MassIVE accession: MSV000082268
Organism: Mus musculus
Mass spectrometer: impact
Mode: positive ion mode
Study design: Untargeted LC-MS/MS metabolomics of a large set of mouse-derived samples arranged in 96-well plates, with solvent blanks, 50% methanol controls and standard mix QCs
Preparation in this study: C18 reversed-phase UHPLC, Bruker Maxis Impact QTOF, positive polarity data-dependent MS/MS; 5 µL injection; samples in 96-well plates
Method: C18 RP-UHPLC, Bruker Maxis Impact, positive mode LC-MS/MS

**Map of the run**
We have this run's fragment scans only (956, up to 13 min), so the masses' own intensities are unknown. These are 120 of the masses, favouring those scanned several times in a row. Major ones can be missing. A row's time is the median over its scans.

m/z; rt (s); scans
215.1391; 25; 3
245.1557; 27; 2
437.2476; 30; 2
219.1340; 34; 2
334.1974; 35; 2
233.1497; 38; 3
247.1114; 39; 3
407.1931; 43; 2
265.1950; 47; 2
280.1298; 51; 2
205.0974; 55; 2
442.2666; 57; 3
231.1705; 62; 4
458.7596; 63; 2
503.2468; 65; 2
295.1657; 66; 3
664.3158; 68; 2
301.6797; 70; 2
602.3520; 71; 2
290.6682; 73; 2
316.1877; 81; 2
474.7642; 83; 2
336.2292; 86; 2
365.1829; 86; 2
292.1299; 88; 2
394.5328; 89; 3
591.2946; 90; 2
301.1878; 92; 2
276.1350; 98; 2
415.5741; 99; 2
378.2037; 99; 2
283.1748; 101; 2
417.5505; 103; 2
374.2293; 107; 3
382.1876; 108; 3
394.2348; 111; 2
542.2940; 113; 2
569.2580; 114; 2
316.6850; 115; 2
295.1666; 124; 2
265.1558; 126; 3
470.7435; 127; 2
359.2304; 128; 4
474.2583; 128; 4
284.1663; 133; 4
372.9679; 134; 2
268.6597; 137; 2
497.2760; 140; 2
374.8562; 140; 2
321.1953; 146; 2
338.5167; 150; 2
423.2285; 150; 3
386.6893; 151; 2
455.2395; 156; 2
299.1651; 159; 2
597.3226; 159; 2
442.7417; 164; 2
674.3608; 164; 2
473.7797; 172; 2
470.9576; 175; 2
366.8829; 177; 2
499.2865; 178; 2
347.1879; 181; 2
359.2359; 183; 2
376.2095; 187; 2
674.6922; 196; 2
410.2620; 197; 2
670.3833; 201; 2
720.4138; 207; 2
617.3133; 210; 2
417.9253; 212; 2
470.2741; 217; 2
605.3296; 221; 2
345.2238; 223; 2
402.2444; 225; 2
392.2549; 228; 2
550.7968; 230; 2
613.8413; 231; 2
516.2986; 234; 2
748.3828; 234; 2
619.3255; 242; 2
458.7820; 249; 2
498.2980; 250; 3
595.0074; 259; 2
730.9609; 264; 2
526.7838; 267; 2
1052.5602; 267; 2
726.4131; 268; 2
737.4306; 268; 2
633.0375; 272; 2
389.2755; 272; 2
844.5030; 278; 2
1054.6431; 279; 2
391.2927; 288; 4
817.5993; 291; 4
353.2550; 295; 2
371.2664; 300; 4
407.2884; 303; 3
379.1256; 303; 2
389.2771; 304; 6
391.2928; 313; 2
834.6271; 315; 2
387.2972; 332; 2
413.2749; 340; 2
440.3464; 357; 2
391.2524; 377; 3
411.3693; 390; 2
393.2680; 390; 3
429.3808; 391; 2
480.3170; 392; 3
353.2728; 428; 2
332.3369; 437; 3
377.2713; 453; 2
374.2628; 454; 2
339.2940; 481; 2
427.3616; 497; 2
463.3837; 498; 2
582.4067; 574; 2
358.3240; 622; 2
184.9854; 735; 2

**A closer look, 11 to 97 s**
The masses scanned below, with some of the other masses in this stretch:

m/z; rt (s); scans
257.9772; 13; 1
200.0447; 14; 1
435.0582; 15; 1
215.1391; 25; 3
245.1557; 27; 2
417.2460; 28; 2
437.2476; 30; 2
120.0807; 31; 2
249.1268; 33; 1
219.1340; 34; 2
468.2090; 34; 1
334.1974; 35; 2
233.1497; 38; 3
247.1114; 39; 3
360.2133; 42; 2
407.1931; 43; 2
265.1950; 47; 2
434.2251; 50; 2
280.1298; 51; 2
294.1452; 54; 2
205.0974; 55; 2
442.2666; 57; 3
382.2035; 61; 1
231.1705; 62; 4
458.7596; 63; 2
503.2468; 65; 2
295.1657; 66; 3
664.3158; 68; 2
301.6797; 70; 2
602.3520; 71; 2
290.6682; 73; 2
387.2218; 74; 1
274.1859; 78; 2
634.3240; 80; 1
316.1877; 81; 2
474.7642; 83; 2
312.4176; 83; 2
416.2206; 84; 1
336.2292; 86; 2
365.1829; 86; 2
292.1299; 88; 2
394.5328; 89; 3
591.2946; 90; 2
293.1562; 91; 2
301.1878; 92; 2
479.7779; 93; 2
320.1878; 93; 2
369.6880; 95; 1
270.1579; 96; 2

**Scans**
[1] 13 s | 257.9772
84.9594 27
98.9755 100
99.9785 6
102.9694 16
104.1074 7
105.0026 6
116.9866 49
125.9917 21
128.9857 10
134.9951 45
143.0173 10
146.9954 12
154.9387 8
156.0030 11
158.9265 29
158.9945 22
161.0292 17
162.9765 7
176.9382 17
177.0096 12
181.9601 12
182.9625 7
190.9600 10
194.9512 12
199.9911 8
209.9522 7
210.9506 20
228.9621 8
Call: Reads as inorganic or metal-containing ion.

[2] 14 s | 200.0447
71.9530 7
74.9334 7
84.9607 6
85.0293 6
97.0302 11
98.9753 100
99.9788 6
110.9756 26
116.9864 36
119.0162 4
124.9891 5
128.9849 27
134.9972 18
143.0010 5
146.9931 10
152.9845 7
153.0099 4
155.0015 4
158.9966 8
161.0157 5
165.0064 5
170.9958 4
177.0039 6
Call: Reads as calcium adduct ion (CaC4H13N2O3Na+).

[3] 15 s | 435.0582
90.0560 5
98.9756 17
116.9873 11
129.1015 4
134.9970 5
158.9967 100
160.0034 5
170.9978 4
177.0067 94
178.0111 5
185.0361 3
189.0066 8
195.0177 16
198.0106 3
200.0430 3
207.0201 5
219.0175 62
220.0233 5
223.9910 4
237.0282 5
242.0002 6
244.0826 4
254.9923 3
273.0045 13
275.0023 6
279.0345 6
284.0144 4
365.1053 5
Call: Losses from the precursor: C6H10O5 to 273.0045. Fragments with one fitting formula: 90.0560 C3H8NO2+.

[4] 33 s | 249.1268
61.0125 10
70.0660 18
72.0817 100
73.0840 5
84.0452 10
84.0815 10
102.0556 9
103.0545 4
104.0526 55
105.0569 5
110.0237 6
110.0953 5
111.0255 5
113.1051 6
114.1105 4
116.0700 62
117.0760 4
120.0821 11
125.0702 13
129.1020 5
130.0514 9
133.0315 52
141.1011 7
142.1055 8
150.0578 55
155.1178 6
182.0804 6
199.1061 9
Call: The ion is C10H21N2O3S+. Likely class: Carboxylic acids and derivatives.
Fragment ions:
70.0660 C4H8N+
72.0817 C4H10N+
84.0452 C4H6NO+
84.0815 C5H10N+
102.0556 C4H8NO2+
103.0545 C8H7+
104.0526 C4H10NS+
110.0237 C5H4NO2+
116.0700 C5H10NO2+
133.0315 C5H9O2S+
150.0578 C5H12NO2S+ (loss of C5H9NO)
155.1178 C8H15N2O+ (loss of C2H6O2S)

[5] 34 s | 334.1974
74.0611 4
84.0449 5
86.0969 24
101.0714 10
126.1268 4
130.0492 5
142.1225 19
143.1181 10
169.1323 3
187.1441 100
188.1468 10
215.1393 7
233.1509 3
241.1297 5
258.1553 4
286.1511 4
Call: Likely formula C14H27N3O6 ([M+H]+, ion C14H28N3O6+). Likely class: Polypeptides.
Fragment ions:
84.0449 C4H6NO+
86.0969 C5H12N+
101.0714 C4H9N2O+
142.1225 C8H16NO+
143.1181 C7H15N2O+
187.1441 C9H19N2O2+
215.1393 C10H19N2O3+
Structure candidates for C14H27N3O6 [M+H]+, most likely first:
0.19 Thr-Leu-Thr, CC(C)CC(NC(=O)C(N)C(C)O)C(=O)NC(C(=O)O)C(C)O
0.11 Thr-Ile-Thr, CCC(C)C(NC(=O)C(N)C(C)O)C(=O)NC(C(=O)O)C(C)O
0.70 not listed

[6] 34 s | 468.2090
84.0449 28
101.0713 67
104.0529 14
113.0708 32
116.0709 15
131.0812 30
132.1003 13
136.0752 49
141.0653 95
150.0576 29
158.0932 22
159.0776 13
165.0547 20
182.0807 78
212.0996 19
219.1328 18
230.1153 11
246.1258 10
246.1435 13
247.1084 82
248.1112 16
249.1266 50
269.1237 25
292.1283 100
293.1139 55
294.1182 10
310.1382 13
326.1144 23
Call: Likely formula C20H29N5O8 ([M+H]+, ion C20H30N5O8+). Likely class: Polypeptides.
Fragment ions:
84.0449 C4H6NO+
101.0713 C4H9N2O+
113.0708 C5H9N2O+
116.0709 C5H10NO2+
131.0812 C5H11N2O2+
158.0932 C6H12N3O2+
159.0776 C6H11N2O3+
165.0547 C9H9O3+
182.0807 C9H12NO3+
247.1084 C13H15N2O3+
292.1283 C14H18N3O4+
293.1139 C14H17N2O5+
326.1144 C17H16N3O4+
Structure candidates for C20H29N5O8 [M+H]+, most likely first:
0.20 CC(O)C(NC(=O)CN)C(=O)NC(CCC(N)=O)C(=O)NC(Cc1ccc(O)cc1)C(=O)O (in silico)
0.80 not listed

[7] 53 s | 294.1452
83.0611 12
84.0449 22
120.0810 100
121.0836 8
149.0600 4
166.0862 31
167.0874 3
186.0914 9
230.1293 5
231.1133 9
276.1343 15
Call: The ion is C14H20N3O4+.
Fragment ions:
83.0611 C4H7N2+
84.0449 C4H6NO+
166.0862 C9H12NO2+
186.0914 C12H12NO+
230.1293 C13H16N3O+ (loss of CH2O2 + H2O)
231.1133 C13H15N2O2+ (loss of CH5NO2)
276.1343 C14H18N3O3+ (loss of H2O)

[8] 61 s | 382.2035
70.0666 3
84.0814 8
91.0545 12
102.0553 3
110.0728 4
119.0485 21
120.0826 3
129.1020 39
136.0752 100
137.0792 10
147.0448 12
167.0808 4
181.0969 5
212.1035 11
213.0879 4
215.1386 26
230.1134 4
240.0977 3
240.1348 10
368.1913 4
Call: Fragments with one fitting formula: 91.0545 C7H7+, 84.0814 C5H10N+.

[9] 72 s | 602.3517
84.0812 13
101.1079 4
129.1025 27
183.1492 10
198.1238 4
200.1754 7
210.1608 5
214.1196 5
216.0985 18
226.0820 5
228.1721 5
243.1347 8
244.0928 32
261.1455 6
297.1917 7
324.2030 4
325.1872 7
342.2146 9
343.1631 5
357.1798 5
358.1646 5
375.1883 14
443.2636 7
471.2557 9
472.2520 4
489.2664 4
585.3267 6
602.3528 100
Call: Likely formula C26H47N7O9 ([M+H]+, ion C26H48N7O9+).
Fragment ions:
84.0812 C5H10N+
101.1079 C5H13N2+
183.1492 C10H19N2O+
198.1238 C9H16N3O2+
200.1754 C10H22N3O+
210.1608 C11H20N3O+
214.1196 C9H16N3O3+
226.0820 C9H12N3O4+
228.1721 C11H22N3O2+
244.0928 C9H14N3O5+
343.1631 C14H23N4O6+
358.1646 C17H26O8+•
375.1883 C15H27N4O7+
471.2557 C20H35N6O7+
472.2520 C19H34N7O7+
489.2664 C20H37N6O8+
585.3267 C26H45N6O9+ (loss of NH3)
602.3528 C26H48N7O9+ precursor
Structure candidates for C26H47N7O9 [M+H]+, most likely first:
0.09 CC(C)CC(NC(=O)C(CCC(=O)O)NC(=O)C(CC(N)=O)NC(=O)C(NC(=O)C(N)CCCCN)C(C)C)C(=O)O (in silico)
0.04 CCC(C)C(NC(=O)C(CCC(=O)O)NC(=O)C(CC(N)=O)NC(=O)C(NC(=O)C(N)CCCCN)C(C)C)C(=O)O (in silico)
0.87 not listed

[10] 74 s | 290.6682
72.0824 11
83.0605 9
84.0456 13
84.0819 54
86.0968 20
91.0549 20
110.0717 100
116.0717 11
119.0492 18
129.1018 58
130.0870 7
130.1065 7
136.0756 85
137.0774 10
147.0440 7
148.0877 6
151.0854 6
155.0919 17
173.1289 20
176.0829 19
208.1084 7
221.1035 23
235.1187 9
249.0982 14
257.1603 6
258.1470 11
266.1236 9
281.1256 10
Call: Fragments with one fitting formula: 86.0968 C5H12N+, 84.0819 C5H10N+, 84.0456 C4H6NO+, 83.0605 C4H7N2+.

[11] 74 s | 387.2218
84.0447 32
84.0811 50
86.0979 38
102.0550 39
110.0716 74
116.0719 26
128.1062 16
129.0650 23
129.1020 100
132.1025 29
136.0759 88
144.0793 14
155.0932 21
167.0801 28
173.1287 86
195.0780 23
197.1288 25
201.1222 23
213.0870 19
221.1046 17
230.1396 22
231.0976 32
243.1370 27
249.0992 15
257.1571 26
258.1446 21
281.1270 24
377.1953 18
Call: Fragments with one fitting formula: 132.1025 C6H14NO2+, 116.0719 C5H10NO2+, 102.0550 C4H8NO2+, 84.0811 C5H10N+, 84.0447 C4H6NO+.

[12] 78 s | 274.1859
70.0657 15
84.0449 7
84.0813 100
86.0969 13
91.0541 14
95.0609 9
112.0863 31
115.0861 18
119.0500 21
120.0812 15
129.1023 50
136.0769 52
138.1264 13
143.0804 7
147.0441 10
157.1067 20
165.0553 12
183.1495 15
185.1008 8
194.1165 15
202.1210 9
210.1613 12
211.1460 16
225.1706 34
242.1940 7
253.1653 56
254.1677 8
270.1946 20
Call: Fragments with one fitting formula: 115.0861 C5H11N2O+, 95.0609 C5H7N2+, 86.0969 C5H12N+, 84.0813 C5H10N+, 84.0449 C4H6NO+, 70.0657 C4H8N+.

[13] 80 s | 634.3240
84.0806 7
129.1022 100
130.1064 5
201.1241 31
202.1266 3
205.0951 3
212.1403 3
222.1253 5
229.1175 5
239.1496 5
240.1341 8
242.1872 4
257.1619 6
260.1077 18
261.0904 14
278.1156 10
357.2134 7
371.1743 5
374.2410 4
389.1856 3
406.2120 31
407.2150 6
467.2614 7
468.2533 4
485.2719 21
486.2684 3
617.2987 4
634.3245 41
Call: Likely formula C26H47N7O9S ([M+H]+, ion C26H48N7O9S+). Likely class: Polypeptides.
Fragment ions:
84.0806 C5H10N+
201.1241 C9H17N2O3+
222.1253 C11H16N3O2+
240.1341 C11H18N3O3+
257.1619 C11H21N4O3+
634.3245 C26H48N7O9S+ precursor

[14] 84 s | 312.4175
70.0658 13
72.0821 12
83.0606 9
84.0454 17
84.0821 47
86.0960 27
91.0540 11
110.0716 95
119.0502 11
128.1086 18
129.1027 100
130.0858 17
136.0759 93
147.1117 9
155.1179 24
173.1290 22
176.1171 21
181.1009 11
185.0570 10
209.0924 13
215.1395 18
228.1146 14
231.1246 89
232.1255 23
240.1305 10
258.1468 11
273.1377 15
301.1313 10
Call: Fragments with one fitting formula: 91.0540 C7H7+, 86.0960 C5H12N+, 84.0454 C4H6NO+, 83.0606 C4H7N2+, 70.0658 C4H8N+.

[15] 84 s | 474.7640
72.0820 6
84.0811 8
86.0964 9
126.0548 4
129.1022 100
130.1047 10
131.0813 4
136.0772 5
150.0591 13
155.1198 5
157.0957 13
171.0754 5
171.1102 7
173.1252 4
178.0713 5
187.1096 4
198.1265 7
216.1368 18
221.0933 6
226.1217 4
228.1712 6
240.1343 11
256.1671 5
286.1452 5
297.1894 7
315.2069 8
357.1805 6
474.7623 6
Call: Fragments with one fitting formula: 86.0964 C5H12N+, 84.0811 C5H10N+.

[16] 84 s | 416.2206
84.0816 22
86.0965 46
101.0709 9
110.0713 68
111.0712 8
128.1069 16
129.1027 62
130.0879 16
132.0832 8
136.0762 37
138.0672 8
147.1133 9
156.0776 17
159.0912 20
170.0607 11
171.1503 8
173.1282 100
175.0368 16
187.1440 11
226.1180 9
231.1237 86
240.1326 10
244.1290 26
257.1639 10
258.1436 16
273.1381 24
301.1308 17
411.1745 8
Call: Fragments with one fitting formula: 171.1503 C9H19N2O+, 147.1133 C6H15N2O2+, 110.0713 C5H8N3+, 101.0709 C4H9N2O+, 86.0965 C5H12N+, 84.0816 C5H10N+.

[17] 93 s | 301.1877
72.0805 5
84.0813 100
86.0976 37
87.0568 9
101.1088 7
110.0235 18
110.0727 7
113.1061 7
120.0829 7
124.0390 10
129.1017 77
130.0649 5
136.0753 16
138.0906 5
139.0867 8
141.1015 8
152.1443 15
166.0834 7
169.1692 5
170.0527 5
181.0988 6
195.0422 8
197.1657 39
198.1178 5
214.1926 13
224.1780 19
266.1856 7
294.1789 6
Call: Fragments with one fitting formula: 152.1443 C10H18N+, 110.0235 C5H4NO2+, 86.0976 C5H12N+, 84.0813 C5H10N+. Candidate ion formulas, none certain: C13H25N4O4+, score 0.22.

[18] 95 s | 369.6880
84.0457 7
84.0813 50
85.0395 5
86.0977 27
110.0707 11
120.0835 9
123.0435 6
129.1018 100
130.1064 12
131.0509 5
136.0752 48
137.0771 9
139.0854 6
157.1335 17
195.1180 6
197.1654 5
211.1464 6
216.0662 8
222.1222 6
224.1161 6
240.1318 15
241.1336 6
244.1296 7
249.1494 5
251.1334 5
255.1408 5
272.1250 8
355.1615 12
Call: Fragments with one fitting formula: 110.0707 C5H8N3+, 85.0395 C3H5N2O+, 84.0813 C5H10N+.

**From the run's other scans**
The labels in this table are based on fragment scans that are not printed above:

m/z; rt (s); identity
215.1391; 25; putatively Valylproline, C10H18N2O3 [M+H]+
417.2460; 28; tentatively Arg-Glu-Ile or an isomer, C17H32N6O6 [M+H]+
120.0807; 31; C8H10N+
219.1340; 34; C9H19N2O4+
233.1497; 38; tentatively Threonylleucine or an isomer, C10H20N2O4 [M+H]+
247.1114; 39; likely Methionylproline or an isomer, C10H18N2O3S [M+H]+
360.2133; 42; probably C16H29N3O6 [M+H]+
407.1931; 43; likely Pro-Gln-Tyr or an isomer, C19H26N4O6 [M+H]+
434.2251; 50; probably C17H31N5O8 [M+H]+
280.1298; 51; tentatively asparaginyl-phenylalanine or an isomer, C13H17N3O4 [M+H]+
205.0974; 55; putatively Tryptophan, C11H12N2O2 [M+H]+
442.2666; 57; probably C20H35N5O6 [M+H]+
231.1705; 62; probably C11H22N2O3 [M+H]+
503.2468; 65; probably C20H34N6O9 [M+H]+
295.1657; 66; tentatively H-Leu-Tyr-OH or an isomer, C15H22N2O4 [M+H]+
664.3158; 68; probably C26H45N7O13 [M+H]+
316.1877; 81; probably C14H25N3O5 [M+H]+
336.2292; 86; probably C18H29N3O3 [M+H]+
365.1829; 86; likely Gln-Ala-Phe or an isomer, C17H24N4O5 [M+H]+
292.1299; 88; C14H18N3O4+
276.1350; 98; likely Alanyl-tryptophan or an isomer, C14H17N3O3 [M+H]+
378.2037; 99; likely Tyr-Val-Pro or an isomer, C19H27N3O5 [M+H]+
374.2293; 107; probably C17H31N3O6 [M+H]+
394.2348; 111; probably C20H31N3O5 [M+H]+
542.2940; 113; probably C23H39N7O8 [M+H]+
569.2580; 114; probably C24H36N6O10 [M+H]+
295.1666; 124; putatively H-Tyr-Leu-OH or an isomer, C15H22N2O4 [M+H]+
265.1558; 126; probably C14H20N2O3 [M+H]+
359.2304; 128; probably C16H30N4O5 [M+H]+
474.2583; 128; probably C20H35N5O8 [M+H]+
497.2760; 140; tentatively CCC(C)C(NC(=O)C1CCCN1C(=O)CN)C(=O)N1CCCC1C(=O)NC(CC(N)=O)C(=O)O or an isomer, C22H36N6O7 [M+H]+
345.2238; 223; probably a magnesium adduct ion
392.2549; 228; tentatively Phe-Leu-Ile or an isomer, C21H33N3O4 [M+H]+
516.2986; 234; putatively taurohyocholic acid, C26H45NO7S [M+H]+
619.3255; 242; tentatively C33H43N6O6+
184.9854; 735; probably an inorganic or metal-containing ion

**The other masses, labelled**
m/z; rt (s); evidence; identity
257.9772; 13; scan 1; probably an inorganic or metal-containing ion
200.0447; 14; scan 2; probably a calcium adduct ion
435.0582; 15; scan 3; unassigned
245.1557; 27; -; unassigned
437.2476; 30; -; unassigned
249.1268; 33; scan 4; C10H21N2O3S+
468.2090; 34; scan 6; probably C20H29N5O8 [M+H]+
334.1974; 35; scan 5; probably C14H27N3O6 [M+H]+
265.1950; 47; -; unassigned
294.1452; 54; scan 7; C14H20N3O4+
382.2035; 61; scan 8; unassigned
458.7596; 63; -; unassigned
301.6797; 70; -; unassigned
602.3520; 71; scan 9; probably C26H47N7O9 [M+H]+
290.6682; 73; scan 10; unassigned
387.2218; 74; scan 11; unassigned
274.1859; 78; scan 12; unassigned
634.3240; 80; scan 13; probably C26H47N7O9S [M+H]+
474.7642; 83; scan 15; unassigned
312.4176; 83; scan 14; unassigned
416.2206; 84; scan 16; unassigned
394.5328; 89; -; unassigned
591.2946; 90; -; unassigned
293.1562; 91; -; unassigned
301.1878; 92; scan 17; unassigned
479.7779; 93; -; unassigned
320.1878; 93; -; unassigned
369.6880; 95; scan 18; unassigned
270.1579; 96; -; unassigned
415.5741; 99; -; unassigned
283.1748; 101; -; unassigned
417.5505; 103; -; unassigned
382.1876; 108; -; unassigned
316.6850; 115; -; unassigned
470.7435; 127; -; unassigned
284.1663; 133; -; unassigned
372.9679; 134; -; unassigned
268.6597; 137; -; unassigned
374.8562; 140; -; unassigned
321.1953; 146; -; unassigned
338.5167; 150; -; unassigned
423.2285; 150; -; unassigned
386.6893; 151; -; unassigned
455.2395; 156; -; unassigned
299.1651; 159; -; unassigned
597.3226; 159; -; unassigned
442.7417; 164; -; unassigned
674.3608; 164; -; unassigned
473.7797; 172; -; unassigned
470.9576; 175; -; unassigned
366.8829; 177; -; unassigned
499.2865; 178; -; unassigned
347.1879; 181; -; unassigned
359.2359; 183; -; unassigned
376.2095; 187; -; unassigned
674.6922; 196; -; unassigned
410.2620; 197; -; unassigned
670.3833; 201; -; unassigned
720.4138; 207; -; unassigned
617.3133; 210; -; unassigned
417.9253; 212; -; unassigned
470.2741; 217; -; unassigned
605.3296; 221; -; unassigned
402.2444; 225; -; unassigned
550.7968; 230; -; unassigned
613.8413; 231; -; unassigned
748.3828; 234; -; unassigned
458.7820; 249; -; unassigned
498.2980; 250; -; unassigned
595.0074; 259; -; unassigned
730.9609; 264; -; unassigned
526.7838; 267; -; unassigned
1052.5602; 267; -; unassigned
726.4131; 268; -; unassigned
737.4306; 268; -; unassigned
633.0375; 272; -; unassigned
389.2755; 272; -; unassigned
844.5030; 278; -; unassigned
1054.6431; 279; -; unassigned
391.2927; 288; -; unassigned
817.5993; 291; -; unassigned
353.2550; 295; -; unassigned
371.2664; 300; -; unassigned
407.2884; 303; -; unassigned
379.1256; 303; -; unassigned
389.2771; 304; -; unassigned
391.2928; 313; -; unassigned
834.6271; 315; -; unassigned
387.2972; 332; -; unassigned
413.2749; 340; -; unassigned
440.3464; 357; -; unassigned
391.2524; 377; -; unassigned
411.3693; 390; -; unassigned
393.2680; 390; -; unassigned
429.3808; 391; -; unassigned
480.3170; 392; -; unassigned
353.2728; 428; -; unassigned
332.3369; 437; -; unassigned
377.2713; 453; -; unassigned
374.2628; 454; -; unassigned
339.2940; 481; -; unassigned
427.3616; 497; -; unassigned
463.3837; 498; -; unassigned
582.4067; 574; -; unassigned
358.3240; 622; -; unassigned